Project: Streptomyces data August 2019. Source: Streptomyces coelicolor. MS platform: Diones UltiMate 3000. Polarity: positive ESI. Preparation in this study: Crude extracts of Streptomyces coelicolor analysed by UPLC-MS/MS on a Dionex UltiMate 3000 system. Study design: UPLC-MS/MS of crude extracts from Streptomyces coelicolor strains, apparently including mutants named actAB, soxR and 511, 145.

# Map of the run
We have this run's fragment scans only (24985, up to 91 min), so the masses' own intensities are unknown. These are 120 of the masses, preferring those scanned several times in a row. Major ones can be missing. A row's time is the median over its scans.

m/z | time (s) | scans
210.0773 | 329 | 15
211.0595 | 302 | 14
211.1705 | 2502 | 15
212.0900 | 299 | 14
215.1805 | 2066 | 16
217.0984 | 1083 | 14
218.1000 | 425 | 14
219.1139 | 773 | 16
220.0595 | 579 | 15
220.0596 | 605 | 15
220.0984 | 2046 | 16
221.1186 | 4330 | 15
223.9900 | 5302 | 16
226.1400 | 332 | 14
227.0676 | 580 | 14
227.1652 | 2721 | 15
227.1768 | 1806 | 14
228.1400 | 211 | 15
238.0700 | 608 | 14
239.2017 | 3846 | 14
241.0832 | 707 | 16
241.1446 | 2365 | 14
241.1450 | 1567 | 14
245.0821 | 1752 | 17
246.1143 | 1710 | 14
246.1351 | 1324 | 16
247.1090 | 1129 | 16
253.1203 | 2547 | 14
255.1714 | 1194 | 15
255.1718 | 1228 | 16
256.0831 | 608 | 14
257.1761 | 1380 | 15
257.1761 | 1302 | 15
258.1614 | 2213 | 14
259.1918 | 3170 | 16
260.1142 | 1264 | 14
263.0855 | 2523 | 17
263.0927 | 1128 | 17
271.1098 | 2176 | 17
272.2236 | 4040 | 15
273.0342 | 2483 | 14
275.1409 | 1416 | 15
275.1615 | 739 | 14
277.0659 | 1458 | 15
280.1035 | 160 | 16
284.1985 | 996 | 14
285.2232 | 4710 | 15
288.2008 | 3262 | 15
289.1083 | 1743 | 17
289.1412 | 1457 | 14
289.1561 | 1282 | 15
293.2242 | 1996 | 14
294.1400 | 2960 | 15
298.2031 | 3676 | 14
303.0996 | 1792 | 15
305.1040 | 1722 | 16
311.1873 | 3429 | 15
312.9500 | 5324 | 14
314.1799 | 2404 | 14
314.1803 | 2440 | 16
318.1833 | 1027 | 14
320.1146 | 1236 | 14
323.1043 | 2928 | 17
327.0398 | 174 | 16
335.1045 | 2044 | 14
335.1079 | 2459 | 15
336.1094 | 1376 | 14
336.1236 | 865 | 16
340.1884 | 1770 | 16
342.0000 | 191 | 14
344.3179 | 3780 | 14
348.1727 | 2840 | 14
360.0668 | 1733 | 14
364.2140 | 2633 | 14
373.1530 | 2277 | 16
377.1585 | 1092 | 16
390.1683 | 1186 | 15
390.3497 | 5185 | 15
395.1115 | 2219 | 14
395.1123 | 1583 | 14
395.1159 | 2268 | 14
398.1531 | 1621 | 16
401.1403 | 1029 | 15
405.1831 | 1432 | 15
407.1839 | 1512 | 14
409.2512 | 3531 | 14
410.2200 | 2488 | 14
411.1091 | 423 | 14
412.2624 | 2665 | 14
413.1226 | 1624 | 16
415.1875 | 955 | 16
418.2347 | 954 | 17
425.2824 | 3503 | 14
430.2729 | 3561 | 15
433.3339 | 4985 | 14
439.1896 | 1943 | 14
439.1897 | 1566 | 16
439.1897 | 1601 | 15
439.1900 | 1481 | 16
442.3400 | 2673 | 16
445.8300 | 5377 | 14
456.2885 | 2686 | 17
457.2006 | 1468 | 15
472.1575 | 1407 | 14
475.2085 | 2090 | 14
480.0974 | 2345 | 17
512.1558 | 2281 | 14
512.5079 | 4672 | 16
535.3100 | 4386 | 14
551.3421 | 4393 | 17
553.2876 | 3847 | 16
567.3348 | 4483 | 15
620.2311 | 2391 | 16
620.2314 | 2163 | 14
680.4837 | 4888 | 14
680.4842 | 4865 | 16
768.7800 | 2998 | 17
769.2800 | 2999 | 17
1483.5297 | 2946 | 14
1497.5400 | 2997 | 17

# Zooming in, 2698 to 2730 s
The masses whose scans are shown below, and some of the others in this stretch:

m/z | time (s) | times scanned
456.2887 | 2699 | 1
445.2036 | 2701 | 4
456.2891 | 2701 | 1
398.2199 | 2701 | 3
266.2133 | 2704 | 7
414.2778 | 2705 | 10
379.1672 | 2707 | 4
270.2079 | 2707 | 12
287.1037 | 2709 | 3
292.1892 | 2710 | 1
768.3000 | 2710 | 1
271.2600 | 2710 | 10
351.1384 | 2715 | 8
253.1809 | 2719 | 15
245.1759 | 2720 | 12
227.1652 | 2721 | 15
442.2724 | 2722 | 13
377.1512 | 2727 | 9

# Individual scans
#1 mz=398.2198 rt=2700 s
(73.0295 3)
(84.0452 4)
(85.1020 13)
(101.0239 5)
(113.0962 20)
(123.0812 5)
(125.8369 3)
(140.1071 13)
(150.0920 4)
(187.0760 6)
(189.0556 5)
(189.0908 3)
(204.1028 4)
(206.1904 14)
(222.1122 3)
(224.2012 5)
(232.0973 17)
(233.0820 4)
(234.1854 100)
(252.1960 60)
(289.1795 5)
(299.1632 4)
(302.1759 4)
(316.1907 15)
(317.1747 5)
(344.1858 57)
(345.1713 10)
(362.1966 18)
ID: The ion is C20H32NO7+.

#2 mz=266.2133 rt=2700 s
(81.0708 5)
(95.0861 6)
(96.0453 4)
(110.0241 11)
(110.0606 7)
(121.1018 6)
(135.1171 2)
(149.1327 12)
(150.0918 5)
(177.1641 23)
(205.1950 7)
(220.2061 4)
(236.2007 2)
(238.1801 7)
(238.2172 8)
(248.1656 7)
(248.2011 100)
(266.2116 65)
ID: Ion C16H28NO2+, likely [M+H]+ of C16H27NO2; structure open.

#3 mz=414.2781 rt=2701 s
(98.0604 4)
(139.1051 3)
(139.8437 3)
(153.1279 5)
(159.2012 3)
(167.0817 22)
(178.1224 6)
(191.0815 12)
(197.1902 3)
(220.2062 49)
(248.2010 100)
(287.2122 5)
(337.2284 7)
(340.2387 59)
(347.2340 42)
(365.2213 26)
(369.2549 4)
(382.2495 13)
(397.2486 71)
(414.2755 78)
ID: The ion is C24H36N3O3+.

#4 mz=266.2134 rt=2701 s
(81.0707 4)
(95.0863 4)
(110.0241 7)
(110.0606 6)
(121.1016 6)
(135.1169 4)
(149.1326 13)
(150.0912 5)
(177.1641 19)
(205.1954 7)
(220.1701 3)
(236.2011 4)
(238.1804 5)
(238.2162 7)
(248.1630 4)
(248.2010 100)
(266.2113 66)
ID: Ion C16H28NO2+, likely [M+H]+ of C16H27NO2; structure open.

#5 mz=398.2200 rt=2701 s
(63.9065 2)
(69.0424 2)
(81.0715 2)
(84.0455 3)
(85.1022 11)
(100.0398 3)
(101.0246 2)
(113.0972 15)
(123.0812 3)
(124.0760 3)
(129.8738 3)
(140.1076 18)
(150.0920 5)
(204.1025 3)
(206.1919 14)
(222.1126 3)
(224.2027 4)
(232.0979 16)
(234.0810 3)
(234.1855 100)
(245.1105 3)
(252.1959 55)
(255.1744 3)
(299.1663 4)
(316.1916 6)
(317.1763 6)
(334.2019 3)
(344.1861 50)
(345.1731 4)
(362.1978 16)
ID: The ion is C20H32NO7+.

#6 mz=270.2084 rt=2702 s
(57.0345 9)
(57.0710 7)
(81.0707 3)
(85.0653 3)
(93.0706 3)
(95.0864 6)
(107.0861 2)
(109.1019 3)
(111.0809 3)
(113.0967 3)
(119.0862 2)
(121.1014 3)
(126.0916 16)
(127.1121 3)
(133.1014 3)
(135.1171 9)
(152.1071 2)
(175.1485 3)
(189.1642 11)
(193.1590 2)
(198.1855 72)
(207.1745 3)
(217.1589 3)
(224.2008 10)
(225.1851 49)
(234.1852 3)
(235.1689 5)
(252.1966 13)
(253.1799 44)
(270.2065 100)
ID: Ion formula probably C15H28NO3+.

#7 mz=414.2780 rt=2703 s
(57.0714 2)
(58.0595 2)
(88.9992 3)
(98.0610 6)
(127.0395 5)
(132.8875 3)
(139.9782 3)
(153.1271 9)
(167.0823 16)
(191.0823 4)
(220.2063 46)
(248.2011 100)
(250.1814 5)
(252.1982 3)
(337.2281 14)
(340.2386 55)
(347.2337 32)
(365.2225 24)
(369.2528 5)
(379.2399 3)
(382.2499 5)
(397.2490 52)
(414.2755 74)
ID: The ion is C24H36N3O3+.

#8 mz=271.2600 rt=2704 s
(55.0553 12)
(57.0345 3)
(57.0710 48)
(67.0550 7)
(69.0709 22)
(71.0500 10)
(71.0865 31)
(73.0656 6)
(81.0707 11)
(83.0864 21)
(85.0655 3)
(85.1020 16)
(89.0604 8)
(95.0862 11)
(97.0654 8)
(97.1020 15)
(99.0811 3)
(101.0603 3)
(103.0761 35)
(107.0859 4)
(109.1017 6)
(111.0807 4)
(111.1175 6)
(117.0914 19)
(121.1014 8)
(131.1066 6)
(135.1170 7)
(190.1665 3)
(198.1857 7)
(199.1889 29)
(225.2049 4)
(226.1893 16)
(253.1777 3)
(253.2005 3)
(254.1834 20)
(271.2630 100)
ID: Fragments with one fitting formula: 71.0865 C5H11+, 71.0500 C4H7O+, 69.0709 C5H9+, 57.0710 C4H9+, 55.0553 C4H7+. No formula scored well. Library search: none.

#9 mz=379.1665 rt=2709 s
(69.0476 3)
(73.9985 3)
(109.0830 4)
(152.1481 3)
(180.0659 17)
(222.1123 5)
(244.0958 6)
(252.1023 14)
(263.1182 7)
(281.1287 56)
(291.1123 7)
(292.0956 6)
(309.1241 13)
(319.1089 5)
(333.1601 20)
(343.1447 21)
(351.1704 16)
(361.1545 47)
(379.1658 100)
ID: Losses from the precursor: H2O to 361.1545, CO to 351.1704, 2 H2O to 343.1447, CH2O2 to 333.1601. Ion C22H23N2O4+, likely [M+H]+ of C22H22N2O4; structure open.

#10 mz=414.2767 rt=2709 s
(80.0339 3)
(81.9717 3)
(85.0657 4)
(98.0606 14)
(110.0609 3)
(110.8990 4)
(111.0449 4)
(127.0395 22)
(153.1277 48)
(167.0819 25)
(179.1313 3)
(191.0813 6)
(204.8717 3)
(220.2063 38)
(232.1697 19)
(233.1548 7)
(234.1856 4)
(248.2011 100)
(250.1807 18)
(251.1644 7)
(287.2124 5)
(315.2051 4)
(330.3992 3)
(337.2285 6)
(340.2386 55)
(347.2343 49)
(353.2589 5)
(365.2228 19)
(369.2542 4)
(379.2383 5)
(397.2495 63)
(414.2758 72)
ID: The ion is C24H36N3O3+.

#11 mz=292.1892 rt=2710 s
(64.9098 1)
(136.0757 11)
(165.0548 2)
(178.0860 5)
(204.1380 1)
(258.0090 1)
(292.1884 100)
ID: The ion is C15H27NNaO3+. This ion alone may not settle the call.

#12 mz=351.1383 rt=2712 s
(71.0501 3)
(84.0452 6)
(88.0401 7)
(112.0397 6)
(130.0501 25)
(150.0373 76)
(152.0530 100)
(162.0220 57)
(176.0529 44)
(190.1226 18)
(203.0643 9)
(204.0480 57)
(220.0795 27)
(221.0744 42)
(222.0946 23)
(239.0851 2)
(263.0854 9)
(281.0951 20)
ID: Losses from the precursor: C5H7NO3 to 222.0946. Fragments with one fitting formula: 130.0501 C5H8NO3+, 112.0397 C5H6NO2+, 88.0401 C3H6NO2+, 84.0452 C4H6NO+. Tentative formulas, best first: C17H23N2O4S+ 0.17. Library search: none.

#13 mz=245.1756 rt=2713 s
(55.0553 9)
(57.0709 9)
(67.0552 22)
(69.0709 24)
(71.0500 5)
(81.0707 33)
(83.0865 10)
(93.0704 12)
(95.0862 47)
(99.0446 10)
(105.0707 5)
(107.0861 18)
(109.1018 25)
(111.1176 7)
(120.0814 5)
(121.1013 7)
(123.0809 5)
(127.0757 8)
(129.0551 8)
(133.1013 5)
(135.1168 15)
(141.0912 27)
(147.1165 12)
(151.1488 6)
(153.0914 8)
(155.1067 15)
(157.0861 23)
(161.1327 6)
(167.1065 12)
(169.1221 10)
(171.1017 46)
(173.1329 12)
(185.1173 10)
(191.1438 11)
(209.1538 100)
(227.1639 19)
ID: Ion C13H25O4+, likely [M+H]+ of C13H24O4; structure open.

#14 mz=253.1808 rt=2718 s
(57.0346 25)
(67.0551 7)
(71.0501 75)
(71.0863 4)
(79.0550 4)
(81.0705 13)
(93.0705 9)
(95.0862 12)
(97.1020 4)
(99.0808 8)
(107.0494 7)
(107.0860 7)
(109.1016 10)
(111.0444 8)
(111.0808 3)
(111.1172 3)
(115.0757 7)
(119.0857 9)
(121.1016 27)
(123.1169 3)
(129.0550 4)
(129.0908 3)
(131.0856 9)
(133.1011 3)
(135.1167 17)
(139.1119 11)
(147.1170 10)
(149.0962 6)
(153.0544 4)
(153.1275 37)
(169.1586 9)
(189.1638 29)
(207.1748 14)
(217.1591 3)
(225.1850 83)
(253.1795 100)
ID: The ion is C15H25O3+.

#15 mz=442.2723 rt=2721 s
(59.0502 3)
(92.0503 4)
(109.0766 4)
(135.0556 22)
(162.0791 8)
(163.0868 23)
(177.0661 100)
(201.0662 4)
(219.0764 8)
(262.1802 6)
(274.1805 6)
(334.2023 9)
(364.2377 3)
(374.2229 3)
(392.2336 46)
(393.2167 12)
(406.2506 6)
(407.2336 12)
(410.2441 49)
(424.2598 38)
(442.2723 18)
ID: Ion formula probably C25H36N3O4+.

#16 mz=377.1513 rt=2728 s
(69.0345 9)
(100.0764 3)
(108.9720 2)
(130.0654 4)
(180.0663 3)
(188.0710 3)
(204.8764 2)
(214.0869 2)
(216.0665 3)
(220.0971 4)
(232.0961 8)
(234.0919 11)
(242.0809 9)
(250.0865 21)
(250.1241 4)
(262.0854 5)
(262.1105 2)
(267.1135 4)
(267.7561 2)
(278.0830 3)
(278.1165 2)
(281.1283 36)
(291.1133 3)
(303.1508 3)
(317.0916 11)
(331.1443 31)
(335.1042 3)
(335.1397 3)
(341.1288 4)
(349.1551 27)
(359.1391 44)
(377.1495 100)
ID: Losses from the precursor: H2O to 359.1391, CO to 349.1551, CH2O2 to 331.1443. Ion C22H21N2O4+, likely [M+H]+ of C22H20N2O4; structure open.

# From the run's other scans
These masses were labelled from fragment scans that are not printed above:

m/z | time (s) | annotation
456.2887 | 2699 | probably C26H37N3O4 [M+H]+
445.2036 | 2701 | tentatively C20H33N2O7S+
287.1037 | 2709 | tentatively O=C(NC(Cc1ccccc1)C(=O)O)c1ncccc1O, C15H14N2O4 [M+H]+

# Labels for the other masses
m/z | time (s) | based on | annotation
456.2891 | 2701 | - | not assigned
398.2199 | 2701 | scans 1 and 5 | C20H32NO7+
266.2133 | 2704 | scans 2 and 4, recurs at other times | probably C16H27NO2 [M+H]+ (perhaps background, or a peak's tail)
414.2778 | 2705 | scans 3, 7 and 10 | C24H36N3O3+
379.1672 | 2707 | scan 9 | probably C22H22N2O4 [M+H]+
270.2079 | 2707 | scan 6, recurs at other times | tentatively C15H28NO3+ (perhaps background, or a peak's tail)
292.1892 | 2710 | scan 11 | probably C15H27NNaO3+
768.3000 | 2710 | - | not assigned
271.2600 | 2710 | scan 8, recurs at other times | not assigned (perhaps background, or a peak's tail)
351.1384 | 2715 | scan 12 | not assigned
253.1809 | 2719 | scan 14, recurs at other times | C15H25O3+ (perhaps background, or a peak's tail)
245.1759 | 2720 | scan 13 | probably C13H24O4 [M+H]+
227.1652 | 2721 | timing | probably [M+H-H2O]+ of the molecule that gives 245.1759 (C13H24O4)
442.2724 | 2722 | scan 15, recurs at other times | tentatively C25H36N3O4+ (perhaps background, or a peak's tail)
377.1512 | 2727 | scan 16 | probably C22H20N2O4 [M+H]+

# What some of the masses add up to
- At 2720 s, 2 masses probably come from one molecule, C13H24O4: 245.1759 [M+H]+ and 227.1652 [M+H-H2O]+.